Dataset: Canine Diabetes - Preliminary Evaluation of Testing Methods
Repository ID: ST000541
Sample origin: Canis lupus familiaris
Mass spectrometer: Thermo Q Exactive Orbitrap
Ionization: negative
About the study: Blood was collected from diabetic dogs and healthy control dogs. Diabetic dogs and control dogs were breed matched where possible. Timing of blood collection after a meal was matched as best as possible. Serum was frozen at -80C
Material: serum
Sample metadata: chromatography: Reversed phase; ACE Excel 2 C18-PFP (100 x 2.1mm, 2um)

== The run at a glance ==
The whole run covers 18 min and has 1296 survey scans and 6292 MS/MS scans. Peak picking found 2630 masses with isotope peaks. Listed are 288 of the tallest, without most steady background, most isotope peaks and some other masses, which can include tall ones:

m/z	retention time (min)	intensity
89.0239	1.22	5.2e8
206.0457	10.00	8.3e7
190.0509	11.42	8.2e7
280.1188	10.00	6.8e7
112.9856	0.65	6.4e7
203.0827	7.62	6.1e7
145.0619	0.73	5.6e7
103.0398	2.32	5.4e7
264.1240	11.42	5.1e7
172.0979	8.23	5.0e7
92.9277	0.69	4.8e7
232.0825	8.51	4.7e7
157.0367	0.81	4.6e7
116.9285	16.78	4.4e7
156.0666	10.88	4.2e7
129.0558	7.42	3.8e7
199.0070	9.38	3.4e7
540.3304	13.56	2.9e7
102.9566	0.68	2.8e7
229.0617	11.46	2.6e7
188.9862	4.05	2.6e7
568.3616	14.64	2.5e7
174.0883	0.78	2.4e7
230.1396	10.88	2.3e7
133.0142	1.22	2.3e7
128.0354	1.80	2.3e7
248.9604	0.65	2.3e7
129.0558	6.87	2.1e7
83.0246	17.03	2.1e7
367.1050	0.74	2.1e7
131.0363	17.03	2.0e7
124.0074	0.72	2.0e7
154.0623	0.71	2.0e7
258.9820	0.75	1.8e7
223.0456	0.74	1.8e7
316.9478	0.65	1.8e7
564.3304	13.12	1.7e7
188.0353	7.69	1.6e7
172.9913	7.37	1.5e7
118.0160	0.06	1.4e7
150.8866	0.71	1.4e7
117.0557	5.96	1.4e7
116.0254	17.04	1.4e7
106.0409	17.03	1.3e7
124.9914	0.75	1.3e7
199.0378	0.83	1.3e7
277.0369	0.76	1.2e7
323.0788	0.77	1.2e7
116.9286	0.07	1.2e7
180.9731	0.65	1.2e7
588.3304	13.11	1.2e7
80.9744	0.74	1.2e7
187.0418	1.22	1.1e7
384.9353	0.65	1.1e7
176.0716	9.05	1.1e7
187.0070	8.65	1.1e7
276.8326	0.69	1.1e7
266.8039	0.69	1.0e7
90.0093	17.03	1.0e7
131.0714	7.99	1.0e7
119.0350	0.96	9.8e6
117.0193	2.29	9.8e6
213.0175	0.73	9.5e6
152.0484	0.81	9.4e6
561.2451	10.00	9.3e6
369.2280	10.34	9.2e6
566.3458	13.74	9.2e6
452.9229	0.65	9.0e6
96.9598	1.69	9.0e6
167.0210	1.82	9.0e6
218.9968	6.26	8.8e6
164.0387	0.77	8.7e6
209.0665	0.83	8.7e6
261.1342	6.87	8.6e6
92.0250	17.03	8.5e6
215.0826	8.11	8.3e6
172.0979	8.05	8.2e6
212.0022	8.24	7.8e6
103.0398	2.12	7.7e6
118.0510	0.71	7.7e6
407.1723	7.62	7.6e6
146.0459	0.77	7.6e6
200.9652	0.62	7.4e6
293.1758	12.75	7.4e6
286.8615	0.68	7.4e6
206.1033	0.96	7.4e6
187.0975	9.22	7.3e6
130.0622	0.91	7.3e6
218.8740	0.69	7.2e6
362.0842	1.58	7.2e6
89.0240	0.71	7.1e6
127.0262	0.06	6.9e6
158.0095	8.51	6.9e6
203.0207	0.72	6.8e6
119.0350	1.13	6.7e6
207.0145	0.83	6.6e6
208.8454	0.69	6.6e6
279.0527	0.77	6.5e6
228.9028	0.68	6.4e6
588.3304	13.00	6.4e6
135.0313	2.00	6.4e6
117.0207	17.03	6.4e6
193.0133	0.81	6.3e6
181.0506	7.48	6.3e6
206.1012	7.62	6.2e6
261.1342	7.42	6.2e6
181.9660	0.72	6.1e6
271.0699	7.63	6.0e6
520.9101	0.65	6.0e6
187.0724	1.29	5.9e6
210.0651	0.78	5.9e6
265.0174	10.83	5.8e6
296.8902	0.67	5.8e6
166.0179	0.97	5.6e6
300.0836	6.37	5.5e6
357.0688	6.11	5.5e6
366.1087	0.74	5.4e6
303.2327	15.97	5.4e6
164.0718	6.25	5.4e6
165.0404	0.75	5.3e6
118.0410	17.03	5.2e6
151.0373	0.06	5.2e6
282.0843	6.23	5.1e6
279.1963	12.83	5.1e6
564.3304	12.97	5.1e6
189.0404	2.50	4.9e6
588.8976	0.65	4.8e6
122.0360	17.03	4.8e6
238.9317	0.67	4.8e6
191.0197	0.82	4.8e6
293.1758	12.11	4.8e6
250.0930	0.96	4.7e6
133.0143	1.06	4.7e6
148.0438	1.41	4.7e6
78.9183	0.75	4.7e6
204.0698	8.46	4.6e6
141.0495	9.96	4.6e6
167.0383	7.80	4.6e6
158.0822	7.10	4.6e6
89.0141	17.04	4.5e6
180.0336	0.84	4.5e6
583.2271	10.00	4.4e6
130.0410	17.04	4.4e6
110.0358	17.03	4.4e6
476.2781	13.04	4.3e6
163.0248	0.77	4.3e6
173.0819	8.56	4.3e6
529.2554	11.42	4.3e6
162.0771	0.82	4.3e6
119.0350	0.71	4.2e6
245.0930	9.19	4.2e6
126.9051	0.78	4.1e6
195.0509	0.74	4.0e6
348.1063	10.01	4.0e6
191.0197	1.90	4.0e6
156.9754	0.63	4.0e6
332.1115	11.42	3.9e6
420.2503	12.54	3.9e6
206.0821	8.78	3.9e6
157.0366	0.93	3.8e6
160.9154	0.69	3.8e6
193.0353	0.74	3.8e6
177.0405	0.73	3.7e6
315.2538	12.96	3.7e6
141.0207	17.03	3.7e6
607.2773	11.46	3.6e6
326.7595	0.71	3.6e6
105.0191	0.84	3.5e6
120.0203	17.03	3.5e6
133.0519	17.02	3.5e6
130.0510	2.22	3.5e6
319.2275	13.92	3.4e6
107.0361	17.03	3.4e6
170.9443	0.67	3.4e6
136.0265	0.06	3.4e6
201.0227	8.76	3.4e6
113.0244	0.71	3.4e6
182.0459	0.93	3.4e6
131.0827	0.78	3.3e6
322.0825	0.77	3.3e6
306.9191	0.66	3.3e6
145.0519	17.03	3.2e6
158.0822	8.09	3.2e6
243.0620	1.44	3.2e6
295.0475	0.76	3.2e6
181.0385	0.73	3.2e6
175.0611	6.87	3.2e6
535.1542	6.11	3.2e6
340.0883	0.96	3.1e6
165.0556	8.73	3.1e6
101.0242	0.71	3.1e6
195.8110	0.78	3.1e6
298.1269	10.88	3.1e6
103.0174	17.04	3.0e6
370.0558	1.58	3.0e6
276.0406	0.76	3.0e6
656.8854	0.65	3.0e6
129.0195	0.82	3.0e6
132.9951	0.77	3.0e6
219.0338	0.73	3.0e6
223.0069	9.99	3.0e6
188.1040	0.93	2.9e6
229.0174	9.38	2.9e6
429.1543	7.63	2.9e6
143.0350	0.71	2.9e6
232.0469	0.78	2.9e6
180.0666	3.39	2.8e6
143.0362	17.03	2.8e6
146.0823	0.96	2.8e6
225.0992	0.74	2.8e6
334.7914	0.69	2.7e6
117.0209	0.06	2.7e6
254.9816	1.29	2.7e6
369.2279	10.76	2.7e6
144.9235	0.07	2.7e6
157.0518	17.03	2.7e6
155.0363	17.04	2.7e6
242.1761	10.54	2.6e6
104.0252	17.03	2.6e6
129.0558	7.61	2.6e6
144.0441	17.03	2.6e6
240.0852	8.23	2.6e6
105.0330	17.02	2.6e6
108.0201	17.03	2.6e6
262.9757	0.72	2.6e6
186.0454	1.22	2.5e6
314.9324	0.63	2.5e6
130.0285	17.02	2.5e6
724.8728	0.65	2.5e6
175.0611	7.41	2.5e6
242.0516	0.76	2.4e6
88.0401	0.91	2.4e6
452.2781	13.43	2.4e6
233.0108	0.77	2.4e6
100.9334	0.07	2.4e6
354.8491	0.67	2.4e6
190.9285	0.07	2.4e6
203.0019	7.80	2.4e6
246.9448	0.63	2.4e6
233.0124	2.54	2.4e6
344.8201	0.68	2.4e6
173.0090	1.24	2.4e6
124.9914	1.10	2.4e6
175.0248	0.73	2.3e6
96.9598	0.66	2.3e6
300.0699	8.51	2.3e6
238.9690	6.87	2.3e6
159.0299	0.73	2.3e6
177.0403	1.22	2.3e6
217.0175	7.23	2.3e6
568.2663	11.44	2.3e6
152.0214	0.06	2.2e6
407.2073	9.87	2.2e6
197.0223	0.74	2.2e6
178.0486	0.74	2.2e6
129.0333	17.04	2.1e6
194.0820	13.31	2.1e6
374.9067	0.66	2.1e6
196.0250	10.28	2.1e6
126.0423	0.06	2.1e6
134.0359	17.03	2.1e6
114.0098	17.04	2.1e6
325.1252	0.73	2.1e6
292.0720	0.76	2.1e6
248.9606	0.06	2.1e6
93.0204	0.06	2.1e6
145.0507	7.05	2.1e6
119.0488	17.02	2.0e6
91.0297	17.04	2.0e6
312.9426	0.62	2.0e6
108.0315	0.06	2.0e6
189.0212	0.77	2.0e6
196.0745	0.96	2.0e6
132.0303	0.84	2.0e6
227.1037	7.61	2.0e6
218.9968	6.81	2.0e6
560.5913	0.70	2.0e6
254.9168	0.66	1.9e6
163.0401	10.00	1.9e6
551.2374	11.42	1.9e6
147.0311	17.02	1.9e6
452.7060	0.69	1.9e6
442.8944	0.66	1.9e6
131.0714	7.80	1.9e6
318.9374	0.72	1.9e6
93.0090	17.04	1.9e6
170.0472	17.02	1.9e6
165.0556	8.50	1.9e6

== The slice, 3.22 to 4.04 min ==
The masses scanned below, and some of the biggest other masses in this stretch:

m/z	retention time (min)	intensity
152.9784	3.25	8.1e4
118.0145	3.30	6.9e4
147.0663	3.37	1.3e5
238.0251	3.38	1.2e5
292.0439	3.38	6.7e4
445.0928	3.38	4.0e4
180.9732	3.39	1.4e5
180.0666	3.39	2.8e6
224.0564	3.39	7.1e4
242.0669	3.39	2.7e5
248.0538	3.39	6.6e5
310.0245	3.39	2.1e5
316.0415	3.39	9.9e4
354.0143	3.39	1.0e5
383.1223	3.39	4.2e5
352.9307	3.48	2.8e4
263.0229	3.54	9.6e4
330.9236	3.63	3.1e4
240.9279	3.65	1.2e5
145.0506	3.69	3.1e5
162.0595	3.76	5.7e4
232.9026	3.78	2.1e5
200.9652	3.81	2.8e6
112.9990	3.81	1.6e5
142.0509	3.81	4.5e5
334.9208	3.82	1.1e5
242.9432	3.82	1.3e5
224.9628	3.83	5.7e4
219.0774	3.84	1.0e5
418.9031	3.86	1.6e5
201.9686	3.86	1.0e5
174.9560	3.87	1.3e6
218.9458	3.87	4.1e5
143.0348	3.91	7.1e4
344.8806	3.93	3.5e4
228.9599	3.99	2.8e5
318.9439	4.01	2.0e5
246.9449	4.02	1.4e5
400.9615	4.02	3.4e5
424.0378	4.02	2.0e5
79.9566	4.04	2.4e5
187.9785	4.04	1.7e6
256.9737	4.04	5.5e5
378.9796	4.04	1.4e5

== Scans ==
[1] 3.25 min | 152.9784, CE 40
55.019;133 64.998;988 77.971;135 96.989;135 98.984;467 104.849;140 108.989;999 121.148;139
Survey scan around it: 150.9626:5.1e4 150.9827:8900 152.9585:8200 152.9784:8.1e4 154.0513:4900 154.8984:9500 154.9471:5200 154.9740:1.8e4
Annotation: Neutral losses: CO2 to 108.989. No confident formula. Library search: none.

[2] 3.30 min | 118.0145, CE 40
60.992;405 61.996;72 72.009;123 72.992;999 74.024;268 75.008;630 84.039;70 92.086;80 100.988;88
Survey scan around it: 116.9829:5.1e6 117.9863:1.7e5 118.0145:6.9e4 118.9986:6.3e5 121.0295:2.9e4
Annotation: Ion formula C3H4NO4-; adduct and structure open.
Peak assignments: 100.988 C3HO4- (loss of NH3); 75.008 C2H3O3- (loss of HNCO); 74.024 C2H4NO2- (loss of CO2); 72.992 C2HO3- (loss of CH3NO); 72.009 C2H2NO2- (loss of CH2O2); 60.992 CHO3- (loss of C2H3NO)

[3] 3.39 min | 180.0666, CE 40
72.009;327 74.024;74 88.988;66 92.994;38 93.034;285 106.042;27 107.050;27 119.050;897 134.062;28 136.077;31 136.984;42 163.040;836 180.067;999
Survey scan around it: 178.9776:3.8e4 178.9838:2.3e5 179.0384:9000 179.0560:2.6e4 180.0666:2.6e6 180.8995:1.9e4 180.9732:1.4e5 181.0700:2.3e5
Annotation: Level 2: Tyrosine | C9H11NO3 | [M-H]- | NC(Cc1ccc(O)cc1)C(=O)O A positional isomer or stereoisomer could give the same spectrum. (Carboxylic acids and derivatives).
Peak assignments: 180.067 C9H10NO3- (precursor); 163.040 C9H7O3- (loss of NH3); 136.077 C8H10NO- (loss of CO2); 134.062 C8H8NO- (loss of CH2O2); 119.050 C8H7O- (loss of CH3NO2); 107.050 C7H7O- (piece *Cc1ccc(O)cc1); 93.034 C6H5O- (piece *c1ccc(O)cc1); 74.024 C2H4NO2- glycinate; 72.009 C2H2NO2-

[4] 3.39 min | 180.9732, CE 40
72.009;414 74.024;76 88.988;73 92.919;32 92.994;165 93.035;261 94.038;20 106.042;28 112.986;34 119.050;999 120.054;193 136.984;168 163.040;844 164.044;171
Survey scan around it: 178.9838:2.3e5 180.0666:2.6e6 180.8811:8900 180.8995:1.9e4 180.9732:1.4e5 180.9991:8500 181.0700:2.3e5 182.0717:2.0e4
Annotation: No confident formula. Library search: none. The spectrum may be mixed.

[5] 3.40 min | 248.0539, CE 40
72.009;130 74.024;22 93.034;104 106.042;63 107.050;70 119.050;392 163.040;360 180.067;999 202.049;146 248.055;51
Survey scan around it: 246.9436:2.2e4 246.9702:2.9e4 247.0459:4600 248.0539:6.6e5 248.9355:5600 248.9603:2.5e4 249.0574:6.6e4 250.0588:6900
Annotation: Comes out with scan 3, and the two masses fit one molecule, C9H11NO3, as [M-H]- there and [M-H+HCOONa]- here. The ion is then C10H11NNaO5-.
Peak assignments: 248.055 C10H11NNaO5- (precursor); 202.049 C9H9NNaO3- (loss of CH2O2); 180.067 C9H10NO3- (loss of CHNaO2); 163.040 C9H7O3- (loss of CH4NNaO2); 119.050 C8H7O-; 107.050 C7H7O-; 93.034 C6H5O-; 72.009 C2H2NO2-

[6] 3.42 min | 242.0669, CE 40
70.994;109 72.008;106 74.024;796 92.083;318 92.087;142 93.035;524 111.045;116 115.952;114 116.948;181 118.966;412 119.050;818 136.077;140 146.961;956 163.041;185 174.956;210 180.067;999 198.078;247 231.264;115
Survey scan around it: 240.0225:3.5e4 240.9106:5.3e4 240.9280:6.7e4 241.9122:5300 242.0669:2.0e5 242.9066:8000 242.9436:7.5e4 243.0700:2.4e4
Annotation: Ion formula C10H12NO6-; adduct and structure open. Class: Carboxylic acids and derivatives.
Peak assignments: 198.078 C9H12NO4- (loss of CO2); 180.067 C9H10NO3- (loss of CH2O3); 163.041 C9H7O3- (loss of CH5NO3); 136.077 C8H10NO-; 119.050 C8H7O-; 111.045 C6H7O2-; 93.035 C6H5O-; 74.024 C2H4NO2-; 72.008 C2H2NO2-

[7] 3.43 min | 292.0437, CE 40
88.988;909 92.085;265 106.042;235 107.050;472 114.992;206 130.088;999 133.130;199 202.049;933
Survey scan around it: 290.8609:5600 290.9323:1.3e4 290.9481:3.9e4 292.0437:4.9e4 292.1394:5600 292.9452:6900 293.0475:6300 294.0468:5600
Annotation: Ranked ion formulas (unconfirmed): C6H15NO10P- 0.59. Assuming C6H15NO10P-: fragments: 202.049 C4H13NO6P-, 88.988 C2HO4-. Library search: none.

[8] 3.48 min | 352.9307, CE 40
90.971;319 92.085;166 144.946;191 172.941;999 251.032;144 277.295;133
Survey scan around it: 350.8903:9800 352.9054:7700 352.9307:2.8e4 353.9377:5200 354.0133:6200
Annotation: Likely inorganic or metal-containing ion.

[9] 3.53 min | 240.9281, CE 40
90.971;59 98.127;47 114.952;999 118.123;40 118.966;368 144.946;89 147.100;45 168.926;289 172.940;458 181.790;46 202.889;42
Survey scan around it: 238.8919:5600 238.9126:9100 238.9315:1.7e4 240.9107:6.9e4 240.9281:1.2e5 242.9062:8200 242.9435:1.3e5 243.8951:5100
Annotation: Likely inorganic or metal-containing ion.

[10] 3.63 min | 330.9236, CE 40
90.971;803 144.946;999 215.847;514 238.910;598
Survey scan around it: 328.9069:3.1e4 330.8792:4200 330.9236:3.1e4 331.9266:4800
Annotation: Likely inorganic or metal-containing ion.

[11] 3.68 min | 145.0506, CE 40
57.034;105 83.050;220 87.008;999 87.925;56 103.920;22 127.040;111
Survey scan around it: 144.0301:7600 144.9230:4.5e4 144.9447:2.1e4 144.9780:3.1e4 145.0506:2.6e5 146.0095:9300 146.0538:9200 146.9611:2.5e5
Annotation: Ion formula C6H9O4-; adduct and structure open.
Peak assignments: 127.040 C6H7O3- (loss of H2O); 87.008 C3H3O3- (loss of C3H6O); 83.050 C5H7O- (loss of CH2O3); 57.034 C3H5O- (loss of C3H4O3)

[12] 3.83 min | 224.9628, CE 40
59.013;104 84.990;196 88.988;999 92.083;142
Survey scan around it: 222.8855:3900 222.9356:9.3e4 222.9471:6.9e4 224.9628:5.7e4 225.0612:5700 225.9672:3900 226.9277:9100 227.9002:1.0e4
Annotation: Ion formula C6H6ClO5S-; adduct and structure open. Another ion of the same compound would help confirm this.
Peak assignments: 88.988 C2HO4-; 59.013 C2H3O2-

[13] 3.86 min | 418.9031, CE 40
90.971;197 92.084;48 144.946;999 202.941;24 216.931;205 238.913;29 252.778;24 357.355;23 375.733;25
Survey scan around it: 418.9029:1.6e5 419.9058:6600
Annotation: Likely inorganic or metal-containing ion.

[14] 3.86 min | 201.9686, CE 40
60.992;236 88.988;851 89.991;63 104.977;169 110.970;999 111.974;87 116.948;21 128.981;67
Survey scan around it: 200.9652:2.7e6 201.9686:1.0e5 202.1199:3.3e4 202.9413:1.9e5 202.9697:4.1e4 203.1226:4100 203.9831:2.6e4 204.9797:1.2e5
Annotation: Likely inorganic or metal-containing ion.

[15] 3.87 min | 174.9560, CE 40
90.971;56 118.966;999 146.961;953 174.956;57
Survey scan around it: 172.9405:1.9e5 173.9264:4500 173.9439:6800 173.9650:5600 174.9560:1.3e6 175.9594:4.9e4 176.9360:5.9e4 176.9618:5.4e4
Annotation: Reads as calcium adduct ion (CaC3H3O6-).

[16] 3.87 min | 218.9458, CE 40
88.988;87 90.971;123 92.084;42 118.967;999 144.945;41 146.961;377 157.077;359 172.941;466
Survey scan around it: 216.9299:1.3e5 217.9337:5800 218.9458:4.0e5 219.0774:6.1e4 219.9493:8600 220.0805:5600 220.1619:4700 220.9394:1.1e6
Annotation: Likely inorganic or metal-containing ion.

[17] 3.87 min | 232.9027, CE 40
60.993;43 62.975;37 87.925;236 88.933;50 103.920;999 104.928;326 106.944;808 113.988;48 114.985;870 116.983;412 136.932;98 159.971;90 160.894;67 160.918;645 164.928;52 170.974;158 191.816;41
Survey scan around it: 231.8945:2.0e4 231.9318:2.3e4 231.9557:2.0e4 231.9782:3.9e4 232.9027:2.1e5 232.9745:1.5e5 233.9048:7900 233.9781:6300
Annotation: Likely inorganic or metal-containing ion.

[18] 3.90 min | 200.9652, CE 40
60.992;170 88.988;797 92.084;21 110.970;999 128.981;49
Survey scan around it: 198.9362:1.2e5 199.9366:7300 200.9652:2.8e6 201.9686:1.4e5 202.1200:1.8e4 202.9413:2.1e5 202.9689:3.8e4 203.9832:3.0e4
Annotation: Likely inorganic or metal-containing ion.

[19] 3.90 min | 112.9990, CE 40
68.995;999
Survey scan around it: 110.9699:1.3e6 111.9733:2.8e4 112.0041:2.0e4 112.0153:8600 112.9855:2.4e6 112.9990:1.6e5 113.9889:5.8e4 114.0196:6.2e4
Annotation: Ion formula probably C3HN2O3-. This scan alone may not settle the call. Some main peaks are unassigned, so the spectrum may be mixed. The spectrum may be mixed.

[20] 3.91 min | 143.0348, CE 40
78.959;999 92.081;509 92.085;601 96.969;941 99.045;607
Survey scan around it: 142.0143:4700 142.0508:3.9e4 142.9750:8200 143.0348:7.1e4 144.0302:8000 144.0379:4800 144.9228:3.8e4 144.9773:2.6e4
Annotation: Ion formula C6H7O4-; adduct and structure open. This scan alone may not settle the call. Some main peaks are unassigned, so the spectrum may be mixed.

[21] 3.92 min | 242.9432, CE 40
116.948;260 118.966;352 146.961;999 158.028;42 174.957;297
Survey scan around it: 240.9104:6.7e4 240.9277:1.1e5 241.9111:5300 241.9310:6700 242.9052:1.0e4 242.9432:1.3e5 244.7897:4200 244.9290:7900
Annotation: Likely inorganic or metal-containing ion.

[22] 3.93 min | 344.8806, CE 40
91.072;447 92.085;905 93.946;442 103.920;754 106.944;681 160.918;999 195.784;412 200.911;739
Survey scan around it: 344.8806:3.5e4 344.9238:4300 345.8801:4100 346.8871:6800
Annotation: Likely inorganic or metal-containing ion.

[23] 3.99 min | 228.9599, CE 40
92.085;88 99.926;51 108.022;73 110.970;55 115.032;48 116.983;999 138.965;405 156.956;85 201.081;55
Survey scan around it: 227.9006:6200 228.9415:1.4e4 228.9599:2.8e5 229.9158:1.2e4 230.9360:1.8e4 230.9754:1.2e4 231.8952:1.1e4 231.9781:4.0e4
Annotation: Likely inorganic or metal-containing ion.

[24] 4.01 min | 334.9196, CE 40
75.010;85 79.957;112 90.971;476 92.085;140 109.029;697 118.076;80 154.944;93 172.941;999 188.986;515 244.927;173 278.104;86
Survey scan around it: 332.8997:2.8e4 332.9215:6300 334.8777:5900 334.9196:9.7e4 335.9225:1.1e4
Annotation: Likely inorganic or metal-containing ion.

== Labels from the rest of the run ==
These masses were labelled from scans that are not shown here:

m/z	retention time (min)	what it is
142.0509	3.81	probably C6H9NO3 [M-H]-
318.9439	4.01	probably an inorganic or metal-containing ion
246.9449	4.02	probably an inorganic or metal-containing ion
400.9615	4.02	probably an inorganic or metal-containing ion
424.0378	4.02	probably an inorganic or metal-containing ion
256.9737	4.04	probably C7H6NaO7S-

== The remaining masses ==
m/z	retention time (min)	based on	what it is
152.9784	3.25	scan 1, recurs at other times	unassigned (perhaps background, or a peak's tail)
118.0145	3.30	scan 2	C3H4NO4-
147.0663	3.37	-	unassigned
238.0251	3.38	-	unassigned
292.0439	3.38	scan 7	unassigned
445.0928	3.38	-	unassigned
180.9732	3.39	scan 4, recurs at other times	unassigned (perhaps background, or a peak's tail)
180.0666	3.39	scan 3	putatively Tyrosine, C9H11NO3 [M-H]-
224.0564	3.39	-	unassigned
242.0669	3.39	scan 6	C10H12NO6-
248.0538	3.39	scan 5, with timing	probably [M-H+HCOONa]- of the molecule that gives 180.0666 (putatively Tyrosine)
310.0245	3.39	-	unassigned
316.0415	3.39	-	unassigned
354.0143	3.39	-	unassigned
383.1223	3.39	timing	probably [2M+Na-2H]- of the molecule that gives 180.0666 (putatively Tyrosine)
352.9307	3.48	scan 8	probably an inorganic or metal-containing ion
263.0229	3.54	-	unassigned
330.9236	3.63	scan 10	probably an inorganic or metal-containing ion
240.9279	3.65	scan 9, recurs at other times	probably an inorganic or metal-containing ion (perhaps background, or a peak's tail)
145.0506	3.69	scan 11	C6H9O4-
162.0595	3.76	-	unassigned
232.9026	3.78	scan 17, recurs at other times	probably an inorganic or metal-containing ion (perhaps background, or a peak's tail)
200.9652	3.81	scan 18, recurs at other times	probably an inorganic or metal-containing ion (perhaps background, or a peak's tail)
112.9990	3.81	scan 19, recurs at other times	tentatively C3HN2O3- (the spectrum may be mixed) (perhaps background, or a peak's tail)
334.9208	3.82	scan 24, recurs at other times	probably an inorganic or metal-containing ion (perhaps background, or a peak's tail)
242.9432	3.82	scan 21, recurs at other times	probably an inorganic or metal-containing ion (perhaps background, or a peak's tail)
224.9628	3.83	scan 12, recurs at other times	probably C6H6ClO5S- (perhaps background, or a peak's tail)
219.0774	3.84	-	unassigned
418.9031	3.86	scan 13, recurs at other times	probably an inorganic or metal-containing ion (perhaps background, or a peak's tail)
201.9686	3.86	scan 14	probably an inorganic or metal-containing ion
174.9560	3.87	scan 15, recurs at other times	probably a calcium adduct ion (perhaps background, or a peak's tail)
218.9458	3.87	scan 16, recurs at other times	probably an inorganic or metal-containing ion (perhaps background, or a peak's tail)
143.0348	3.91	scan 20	probably C6H7O4- (the spectrum may be mixed)
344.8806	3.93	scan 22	probably an inorganic or metal-containing ion
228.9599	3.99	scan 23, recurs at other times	probably an inorganic or metal-containing ion (perhaps background, or a peak's tail)
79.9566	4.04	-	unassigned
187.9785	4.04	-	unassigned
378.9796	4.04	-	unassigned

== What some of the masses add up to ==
- At 3.39 min, 3 masses probably come from one molecule, putatively Tyrosine (C9H11NO3): 180.0666 [M-H]-, 248.0538 [M-H+HCOONa]- and 383.1223 [2M+Na-2H]-.